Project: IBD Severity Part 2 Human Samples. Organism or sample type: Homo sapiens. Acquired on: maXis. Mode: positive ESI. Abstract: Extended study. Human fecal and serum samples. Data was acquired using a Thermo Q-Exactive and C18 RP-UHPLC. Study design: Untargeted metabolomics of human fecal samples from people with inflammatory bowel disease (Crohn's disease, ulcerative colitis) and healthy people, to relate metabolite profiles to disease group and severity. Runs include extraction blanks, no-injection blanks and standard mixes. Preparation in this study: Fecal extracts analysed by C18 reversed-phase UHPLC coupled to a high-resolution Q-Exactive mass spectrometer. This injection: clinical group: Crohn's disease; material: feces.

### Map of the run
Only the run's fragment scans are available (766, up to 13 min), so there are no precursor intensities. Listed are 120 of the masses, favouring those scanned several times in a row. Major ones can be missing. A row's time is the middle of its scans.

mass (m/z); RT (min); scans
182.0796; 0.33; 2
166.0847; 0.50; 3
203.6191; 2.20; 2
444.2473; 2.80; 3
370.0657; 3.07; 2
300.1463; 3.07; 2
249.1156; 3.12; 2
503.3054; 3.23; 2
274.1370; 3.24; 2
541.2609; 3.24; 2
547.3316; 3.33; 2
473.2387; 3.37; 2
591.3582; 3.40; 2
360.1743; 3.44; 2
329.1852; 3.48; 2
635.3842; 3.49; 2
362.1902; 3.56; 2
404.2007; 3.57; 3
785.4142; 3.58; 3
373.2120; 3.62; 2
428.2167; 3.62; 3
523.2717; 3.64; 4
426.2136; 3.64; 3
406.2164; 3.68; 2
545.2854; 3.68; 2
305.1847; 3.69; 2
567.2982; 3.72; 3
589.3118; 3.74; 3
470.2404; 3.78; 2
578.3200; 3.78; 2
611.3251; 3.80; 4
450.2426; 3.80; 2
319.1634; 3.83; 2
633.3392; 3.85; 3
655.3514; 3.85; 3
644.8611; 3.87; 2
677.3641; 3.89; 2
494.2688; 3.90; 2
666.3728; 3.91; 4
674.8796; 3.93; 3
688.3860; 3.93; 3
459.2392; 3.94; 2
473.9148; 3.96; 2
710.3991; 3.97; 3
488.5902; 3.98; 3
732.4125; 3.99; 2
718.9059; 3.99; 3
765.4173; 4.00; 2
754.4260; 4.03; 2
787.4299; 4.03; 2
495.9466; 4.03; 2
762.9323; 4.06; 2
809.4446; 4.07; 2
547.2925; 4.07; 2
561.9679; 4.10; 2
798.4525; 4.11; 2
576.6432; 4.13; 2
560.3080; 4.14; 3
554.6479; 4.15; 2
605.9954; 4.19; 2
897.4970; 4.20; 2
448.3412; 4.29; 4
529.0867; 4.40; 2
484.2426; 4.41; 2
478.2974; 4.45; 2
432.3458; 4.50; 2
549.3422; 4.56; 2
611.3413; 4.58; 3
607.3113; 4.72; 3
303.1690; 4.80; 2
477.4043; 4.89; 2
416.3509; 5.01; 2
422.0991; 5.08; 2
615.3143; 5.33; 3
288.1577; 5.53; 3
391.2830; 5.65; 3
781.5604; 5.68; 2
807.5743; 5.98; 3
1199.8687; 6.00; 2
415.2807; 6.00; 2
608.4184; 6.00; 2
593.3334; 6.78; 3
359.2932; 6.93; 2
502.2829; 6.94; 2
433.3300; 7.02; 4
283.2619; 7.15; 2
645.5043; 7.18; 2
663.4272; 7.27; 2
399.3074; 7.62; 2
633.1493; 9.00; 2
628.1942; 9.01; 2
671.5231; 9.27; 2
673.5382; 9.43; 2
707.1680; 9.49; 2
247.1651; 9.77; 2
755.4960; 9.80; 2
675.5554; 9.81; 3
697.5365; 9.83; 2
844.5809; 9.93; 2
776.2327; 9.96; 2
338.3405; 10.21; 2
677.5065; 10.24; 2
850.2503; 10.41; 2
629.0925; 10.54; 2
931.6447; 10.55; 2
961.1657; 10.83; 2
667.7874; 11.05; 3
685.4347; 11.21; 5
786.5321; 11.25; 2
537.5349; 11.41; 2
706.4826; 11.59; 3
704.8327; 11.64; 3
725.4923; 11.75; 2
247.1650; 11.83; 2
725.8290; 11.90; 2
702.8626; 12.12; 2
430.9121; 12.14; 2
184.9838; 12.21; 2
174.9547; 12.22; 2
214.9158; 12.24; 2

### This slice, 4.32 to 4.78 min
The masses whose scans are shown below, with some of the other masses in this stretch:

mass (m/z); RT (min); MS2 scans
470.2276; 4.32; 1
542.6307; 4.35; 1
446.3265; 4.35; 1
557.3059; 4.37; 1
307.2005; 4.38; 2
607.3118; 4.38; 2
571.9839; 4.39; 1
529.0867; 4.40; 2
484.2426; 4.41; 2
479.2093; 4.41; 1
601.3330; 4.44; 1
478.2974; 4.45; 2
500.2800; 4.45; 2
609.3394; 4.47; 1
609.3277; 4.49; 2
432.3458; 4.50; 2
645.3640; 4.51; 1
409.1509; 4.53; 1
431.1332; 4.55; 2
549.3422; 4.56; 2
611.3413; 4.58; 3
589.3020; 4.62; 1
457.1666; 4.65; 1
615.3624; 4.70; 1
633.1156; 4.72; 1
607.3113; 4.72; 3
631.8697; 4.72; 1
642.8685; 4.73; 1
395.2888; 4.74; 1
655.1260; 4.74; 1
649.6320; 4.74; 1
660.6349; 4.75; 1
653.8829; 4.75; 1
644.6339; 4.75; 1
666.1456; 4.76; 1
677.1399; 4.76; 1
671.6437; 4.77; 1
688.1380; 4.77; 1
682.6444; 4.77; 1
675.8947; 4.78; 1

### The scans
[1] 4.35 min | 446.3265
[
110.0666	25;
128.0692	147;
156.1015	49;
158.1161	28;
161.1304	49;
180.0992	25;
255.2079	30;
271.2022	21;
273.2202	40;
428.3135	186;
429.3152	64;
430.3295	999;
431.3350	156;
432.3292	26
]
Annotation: Composition C27H44NO4+; not identified further.

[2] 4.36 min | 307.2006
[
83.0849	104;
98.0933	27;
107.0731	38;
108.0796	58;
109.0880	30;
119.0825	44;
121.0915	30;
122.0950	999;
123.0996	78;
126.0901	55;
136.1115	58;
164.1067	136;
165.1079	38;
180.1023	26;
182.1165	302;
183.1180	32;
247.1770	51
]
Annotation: Tentative composition C17H27N2O3+.
Fragment ions: m/z 83.0849 C6H11+; m/z 108.0796 C7H10N+ loss of C10H17NO3; m/z 122.0950 C8H12N+ loss of C9H15NO3; m/z 126.0901 C7H12NO+ loss of C10H15NO2; m/z 136.1115 C9H14N+ loss of C8H13NO3; m/z 164.1067 C10H14NO+ loss of C7H13NO2; m/z 182.1165 C10H16NO2+ loss of C7H11NO; m/z 247.1770 C15H23N2O+ loss of C2H4O2

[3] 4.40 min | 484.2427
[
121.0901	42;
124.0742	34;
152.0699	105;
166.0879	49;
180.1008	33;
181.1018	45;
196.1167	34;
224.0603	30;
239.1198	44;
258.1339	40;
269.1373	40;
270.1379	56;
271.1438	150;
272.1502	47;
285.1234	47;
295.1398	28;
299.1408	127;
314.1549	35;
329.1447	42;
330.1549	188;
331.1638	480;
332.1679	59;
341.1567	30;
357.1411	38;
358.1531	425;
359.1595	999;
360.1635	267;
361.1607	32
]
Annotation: Tentative composition C26H34N3O6+. This scan alone may not settle the call.
Fragment ions: m/z 152.0699 C8H10NO2+; m/z 239.1198 C8H19N2O6+; m/z 269.1373 C14H21O5+; m/z 285.1234 C16H17N2O3+ loss of C10H17NO3; m/z 329.1447 C18H21N2O4+ loss of C8H13NO2

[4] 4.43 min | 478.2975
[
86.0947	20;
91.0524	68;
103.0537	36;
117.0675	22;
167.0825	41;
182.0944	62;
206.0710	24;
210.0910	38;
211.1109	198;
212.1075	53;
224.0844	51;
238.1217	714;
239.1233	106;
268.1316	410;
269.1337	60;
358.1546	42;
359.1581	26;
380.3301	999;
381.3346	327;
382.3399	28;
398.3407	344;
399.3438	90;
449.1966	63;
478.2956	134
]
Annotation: Ranked ion formulas (unconfirmed): C27H44NO4S+, score 0.52. Assuming C27H44NO4S+: assigned product ions: 398.3407 C27H44NO+, 380.3301 C27H42N+, 268.1316 C14H22NO2S+, 212.1075 C11H18NOS+, 182.0944 C13H12N+, 167.0825 C13H11+, 91.0524 C7H7+. Mass differences fit SO3 to 398.3407.

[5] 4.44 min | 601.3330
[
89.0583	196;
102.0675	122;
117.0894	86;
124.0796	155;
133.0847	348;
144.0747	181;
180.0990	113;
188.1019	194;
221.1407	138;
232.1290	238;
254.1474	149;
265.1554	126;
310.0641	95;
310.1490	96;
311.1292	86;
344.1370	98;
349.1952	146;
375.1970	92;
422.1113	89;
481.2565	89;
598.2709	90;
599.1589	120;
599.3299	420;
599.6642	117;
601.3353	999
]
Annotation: Tentative composition C33H46N4NaO5+. This ion alone may not settle the call.
Fragment ions: m/z 117.0894 C6H13O2+; m/z 144.0747 C5H10N3O2+; m/z 601.3353 C33H46N4NaO5+ precursor

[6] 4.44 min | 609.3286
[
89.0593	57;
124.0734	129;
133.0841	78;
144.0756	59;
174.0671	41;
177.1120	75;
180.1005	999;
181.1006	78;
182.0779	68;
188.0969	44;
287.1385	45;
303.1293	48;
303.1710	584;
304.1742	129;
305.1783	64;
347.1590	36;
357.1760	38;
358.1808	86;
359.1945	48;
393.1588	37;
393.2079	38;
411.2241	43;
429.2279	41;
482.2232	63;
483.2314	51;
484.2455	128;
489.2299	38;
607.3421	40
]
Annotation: Tentative composition C33H45N4O7+.
Structure candidates for C33H44N4O7 [M+H]+, most likely first: CCC1=C(C)C(Cc2[nH]c(Cc3[nH]c(CC4NC(=O)C(C)=C4CCO)c(C)c3CCC(=O)O)c(CCC(=O)O)c2C)NC1=O, p=0.19; none of these, p=0.81
Fragment ions: m/z 124.0734 C7H10NO+; m/z 144.0756 C5H10N3O2+; m/z 180.1005 C10H14NO2+; m/z 181.1006 C14H13+; m/z 303.1710 C22H23O+; m/z 358.1808 C17H28NO7+; m/z 483.2314 C28H35O7+ loss of C5H10N4; m/z 484.2455 C31H34NO4+

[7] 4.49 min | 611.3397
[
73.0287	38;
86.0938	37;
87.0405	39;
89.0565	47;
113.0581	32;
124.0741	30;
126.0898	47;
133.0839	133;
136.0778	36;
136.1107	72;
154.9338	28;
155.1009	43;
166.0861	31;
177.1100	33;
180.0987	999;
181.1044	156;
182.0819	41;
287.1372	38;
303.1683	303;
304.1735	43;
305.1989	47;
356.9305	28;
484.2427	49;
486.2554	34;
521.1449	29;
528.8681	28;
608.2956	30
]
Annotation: Likely formula C33H46N4O7 ([M+H]+, ion C33H47N4O7+).
Fragment ions: m/z 126.0898 C7H12NO+; m/z 136.1107 C9H14N+; m/z 305.1989 C21H25N2+

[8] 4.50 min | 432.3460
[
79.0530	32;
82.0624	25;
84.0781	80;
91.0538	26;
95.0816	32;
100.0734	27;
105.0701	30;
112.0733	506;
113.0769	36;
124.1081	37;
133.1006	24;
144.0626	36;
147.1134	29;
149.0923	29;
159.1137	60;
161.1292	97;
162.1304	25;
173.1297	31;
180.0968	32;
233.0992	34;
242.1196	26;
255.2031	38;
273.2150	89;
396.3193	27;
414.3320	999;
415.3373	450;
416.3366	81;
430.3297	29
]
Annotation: Tentatively CC1CNC2C(C)C3C(CC4C5CCC6CC(O)CCC6(C)C5CCC43C)OC2(O)C1 or a related isomer (C27H45NO3, [M+H]+).
Structure candidates for C27H45NO3 [M+H]+, most likely first: CC1CNC2C(C)C3C(CC4C5CCC6CC(O)CCC6(C)C5CCC43C)OC2(O)C1, p=0.35; CC1CNC2(CC1O)OC1CC3C4CCC5CC(O)CCC5(C)C4CCC3(C)C1C2C, p=0.06; Peimine, CC1CCC2N(C1)CC1C3CC4C(CC(O)C5CC(O)CCC54C)C3CCC1C2(C)O, p=0.03; none of these, p=0.56
Fragment ions: m/z 112.0733 C6H10NO+; m/z 159.1137 C12H15+; m/z 161.1292 C12H17+; m/z 414.3320 C27H44NO2+ loss of H2O

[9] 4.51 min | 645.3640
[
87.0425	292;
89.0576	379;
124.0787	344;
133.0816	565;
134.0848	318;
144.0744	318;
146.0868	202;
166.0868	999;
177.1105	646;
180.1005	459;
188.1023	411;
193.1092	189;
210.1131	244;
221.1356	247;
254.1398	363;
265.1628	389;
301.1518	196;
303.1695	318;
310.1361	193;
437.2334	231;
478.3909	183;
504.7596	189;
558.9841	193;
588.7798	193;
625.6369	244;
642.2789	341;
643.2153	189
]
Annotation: Small ions: 89.0576 C4H9O2+, 87.0425 C4H7O2+.

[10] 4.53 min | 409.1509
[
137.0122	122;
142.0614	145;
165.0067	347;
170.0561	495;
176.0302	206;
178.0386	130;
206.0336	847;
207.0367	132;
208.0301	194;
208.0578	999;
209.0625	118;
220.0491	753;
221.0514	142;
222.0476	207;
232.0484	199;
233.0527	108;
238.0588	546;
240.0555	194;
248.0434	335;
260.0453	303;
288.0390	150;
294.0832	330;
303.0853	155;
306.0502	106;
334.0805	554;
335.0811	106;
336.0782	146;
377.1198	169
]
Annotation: Best structure, with high confidence: amlodipine, CCOC(=O)C1=C(COCCN)NC(C)=C(C(=O)OC)C1c1ccccc1Cl (C20H25ClN2O5, [M+H]+).
Structure candidates for C20H25ClN2O5 [M+H]+, most likely first: amlodipine, CCOC(=O)C1=C(COCCN)NC(C)=C(C(=O)OC)C1c1ccccc1Cl, p=0.97; none of these, p=0.03
Fragment ions: m/z 170.0561 C5H13ClNO3+; m/z 178.0386 C10H9ClN+; m/z 206.0336 C11H9ClNO+; m/z 208.0578 C10H10NO4+; m/z 220.0491 C12H11ClNO+ loss of C8H15NO4; m/z 232.0484 C13H11ClNO+ loss of C7H15NO4; m/z 238.0588 C12H13ClNO2+ loss of C8H13NO3; m/z 248.0434 C13H11ClNO2+ loss of C7H15NO3; m/z 260.0453 C14H11ClNO2+ loss of C6H15NO3; m/z 294.0832 C15H17ClNO3+ loss of C5H9NO2; m/z 303.0853 C16H16ClN2O2+ loss of C4H10O3; m/z 306.0502 C15H13ClNO4+ loss of C5H13NO; m/z 334.0805 C17H17ClNO4+ (*C1=C(C(=O)OCC)C(c2ccccc2Cl)C(C(=O)OC)=C(C)N1); m/z 377.1198 C19H22ClN2O4+ loss of CH4O

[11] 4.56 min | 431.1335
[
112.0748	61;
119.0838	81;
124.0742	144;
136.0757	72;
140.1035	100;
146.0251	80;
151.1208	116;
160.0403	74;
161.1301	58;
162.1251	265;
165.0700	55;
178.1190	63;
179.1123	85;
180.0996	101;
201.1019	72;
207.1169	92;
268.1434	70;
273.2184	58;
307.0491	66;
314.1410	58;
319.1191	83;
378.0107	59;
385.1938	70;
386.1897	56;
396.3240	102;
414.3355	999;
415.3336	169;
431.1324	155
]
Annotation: Elutes with scan 10, and the two masses fit one molecule, C20H25ClN2O5, as [M+H]+ there and [M+Na]+ here. So this ion is probably C20H25ClN2NaO5+.

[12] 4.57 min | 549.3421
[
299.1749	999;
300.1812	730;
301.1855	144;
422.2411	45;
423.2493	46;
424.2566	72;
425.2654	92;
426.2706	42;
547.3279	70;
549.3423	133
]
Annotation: Likely formula C32H44N4O4 ([M+H]+, ion C32H45N4O4+). This scan alone may not settle the call.
Fragment ions: m/z 423.2493 C27H35O4+ loss of C5H10N4; m/z 425.2654 C27H37O4+ loss of C5H8N4; m/z 549.3423 C32H45N4O4+ precursor

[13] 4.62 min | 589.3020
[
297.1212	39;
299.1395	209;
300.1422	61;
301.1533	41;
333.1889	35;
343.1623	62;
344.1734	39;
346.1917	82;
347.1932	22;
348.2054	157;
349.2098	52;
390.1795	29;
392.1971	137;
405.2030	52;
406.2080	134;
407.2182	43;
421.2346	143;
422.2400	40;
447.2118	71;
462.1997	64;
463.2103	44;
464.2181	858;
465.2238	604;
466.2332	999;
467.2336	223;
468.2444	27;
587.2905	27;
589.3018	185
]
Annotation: Likely formula C33H40N4O6 ([M+H]+, ion C33H41N4O6+).
Structure candidates for C33H40N4O6 [M+H]+, most likely first: CC=C1C(=CC2=NC(=Cc3[nH]c(CC4NC(=O)C(CC)=C4C)c(C)c3CCC(=O)O)C(CCC(=O)O)=C2C)NC(=O)C1C (in silico), p=0.13; none of these, p=0.87
Fragment ions: m/z 299.1395 C22H19O+; m/z 346.1917 C15H28N3O6+; m/z 348.2054 C22H26N3O+; m/z 405.2030 C26H29O4+ loss of C7H12N4O2; m/z 406.2080 C24H28N3O3+ loss of C9H13NO3; m/z 447.2118 C28H31O5+ loss of C5H10N4O; m/z 465.2238 C28H33O6+ loss of C5H8N4; m/z 589.3018 C33H41N4O6+ precursor

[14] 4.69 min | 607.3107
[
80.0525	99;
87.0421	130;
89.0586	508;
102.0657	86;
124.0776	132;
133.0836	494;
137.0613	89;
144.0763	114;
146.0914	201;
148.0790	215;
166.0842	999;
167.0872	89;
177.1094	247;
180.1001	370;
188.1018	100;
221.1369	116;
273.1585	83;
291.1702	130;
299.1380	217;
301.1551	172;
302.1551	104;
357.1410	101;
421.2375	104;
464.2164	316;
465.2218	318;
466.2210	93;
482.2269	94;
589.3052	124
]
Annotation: Likely formula C33H42N4O7 ([M+H]+, ion C33H43N4O7+). This scan alone may not settle the call.
Fragment ions: m/z 87.0421 C4H7O2+; m/z 102.0657 C3H8N3O+; m/z 144.0763 C5H10N3O2+; m/z 146.0914 C5H12N3O2+; m/z 166.0842 C9H12NO2+; m/z 180.1001 C10H14NO2+; m/z 188.1018 C7H14N3O3+; m/z 301.1551 C22H21O+; m/z 302.1551 C14H24NO6+; m/z 357.1410 C19H21N2O5+; m/z 465.2218 C28H33O6+ loss of C5H10N4O

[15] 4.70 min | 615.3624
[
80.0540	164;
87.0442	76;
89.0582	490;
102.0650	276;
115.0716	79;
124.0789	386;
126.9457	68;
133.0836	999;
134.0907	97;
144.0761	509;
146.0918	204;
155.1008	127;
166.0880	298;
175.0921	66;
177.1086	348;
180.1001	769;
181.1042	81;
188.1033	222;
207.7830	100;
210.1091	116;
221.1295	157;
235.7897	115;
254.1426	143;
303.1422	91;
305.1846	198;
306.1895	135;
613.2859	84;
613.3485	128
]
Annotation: Small ions: 89.0582 C4H9O2+, 87.0442 C4H7O2+.

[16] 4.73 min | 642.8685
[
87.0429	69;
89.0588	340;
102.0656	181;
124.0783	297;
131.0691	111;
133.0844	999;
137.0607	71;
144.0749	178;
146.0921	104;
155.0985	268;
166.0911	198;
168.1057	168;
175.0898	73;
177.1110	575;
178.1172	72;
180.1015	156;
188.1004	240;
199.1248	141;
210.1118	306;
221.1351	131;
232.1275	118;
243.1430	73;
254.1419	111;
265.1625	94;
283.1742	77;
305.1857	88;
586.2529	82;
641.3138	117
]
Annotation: Small ions: 89.0588 C4H9O2+, 87.0429 C4H7O2+.

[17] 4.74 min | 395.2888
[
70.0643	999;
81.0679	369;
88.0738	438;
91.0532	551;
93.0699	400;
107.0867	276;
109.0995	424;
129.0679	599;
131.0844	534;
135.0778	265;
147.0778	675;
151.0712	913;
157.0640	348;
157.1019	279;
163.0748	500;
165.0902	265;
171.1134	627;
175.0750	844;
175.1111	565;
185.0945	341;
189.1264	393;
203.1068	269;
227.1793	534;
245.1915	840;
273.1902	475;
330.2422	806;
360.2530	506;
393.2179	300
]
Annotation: Tentative composition C22H39N2O4+. This scan alone may not settle the call.
Fragment ions: m/z 70.0643 C4H8N+; m/z 81.0679 C6H9+; m/z 88.0738 C4H10NO+; m/z 91.0532 C7H7+; m/z 93.0699 C7H9+; m/z 109.0995 C8H13+; m/z 129.0679 C10H9+; m/z 131.0844 C10H11+; m/z 135.0778 C9H11O+; m/z 147.0778 C10H11O+; m/z 151.0712 C4H11N2O4+; m/z 157.0640 C11H9O+; m/z 163.0748 C10H11O2+; m/z 165.0902 C10H13O2+; m/z 171.1134 C13H15+; m/z 175.0750 C11H11O2+; m/z 175.1111 C12H15O+; m/z 185.0945 C13H13O+; m/z 189.1264 C13H17O+; m/z 203.1068 C13H15O2+; m/z 330.2422 C21H32NO2+; m/z 360.2530 C22H34NO3+ loss of H2O + NH3

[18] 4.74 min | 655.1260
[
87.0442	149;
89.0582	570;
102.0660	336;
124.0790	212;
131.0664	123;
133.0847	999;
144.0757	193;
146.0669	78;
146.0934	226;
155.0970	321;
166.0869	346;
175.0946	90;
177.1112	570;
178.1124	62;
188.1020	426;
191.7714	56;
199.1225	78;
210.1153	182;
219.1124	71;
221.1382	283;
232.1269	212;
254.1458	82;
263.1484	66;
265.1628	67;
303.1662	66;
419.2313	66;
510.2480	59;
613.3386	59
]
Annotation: Small ions: 89.0582 C4H9O2+, 87.0442 C4H7O2+.

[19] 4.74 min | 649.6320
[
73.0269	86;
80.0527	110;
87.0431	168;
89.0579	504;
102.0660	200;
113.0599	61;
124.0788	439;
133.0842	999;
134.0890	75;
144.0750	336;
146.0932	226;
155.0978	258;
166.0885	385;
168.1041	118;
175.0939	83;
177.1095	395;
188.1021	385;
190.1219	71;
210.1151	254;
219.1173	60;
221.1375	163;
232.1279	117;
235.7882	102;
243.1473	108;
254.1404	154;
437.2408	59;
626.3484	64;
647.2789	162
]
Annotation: Small ions: 113.0599 C6H9O2+, 89.0579 C4H9O2+, 87.0431 C4H7O2+, 73.0269 C3H5O2+.

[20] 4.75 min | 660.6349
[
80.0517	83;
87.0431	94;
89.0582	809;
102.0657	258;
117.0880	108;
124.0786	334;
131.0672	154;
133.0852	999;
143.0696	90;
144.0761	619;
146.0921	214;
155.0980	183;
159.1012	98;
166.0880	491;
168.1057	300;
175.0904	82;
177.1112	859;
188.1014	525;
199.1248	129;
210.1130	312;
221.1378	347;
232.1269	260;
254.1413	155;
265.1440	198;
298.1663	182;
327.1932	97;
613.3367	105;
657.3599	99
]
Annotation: Small ions: 89.0582 C4H9O2+, 87.0431 C4H7O2+.

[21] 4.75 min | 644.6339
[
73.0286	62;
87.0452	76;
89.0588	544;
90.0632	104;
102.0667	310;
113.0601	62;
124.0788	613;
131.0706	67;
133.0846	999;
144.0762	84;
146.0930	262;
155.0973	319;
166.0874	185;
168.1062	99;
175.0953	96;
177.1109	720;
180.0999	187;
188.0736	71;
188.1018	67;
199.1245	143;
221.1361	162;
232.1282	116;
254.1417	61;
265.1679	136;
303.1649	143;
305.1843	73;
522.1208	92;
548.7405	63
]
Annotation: Small ions: 113.0601 C6H9O2+, 89.0588 C4H9O2+, 73.0286 C3H5O2+.

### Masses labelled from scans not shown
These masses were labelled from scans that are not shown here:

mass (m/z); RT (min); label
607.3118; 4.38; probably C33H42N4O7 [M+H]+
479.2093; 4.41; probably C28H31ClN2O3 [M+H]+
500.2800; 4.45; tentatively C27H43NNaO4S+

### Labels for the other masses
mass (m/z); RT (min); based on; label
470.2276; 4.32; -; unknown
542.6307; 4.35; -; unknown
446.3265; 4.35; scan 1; probably C27H44NO4+
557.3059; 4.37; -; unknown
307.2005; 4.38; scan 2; tentatively C17H27N2O3+
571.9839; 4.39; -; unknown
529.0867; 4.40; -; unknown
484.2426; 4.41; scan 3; tentatively C26H34N3O6+
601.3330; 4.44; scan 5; tentatively C33H46N4NaO5+
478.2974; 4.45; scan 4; unknown
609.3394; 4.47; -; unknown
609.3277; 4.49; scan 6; tentatively C33H45N4O7+
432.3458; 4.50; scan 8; tentatively CC1CNC2C(C)C3C(CC4C5CCC6CC(O)CCC6(C)C5CCC43C)OC2(O)C1 or an isomer, C27H45NO3 [M+H]+
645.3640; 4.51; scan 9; unknown
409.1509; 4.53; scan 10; amlodipine, C20H25ClN2O5 [M+H]+
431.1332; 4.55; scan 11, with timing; probably [M+Na]+ of the molecule that gives 409.1509 (amlodipine)
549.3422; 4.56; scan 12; probably C32H44N4O4 [M+H]+
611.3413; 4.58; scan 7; probably C33H46N4O7 [M+H]+
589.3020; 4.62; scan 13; probably C33H40N4O6 [M+H]+
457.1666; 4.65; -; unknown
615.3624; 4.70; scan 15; unknown
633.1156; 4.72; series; probably an ethoxylated polymer, in a series 44.026 Da apart in neutral mass
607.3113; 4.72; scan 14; probably C33H42N4O7 [M+H]+
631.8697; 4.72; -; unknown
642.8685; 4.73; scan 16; unknown
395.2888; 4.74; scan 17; tentatively C22H39N2O4+
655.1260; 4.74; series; probably an ethoxylated polymer, in a series 44.026 Da apart in neutral mass
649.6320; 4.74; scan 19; unknown
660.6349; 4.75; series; probably an ethoxylated polymer, in a series 44.026 Da apart in neutral mass
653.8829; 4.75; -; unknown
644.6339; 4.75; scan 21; unknown
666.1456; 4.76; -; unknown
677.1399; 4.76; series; probably an ethoxylated polymer, in a series 44.026 Da apart in neutral mass
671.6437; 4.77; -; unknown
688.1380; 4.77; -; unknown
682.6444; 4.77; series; probably an ethoxylated polymer, in a series 44.026 Da apart in neutral mass
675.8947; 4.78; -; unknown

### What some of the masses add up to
- At 4.53 min, 2 masses probably come from one molecule, amlodipine (C20H25ClN2O5): 409.1509 [M+H]+ and 431.1332 [M+Na]+.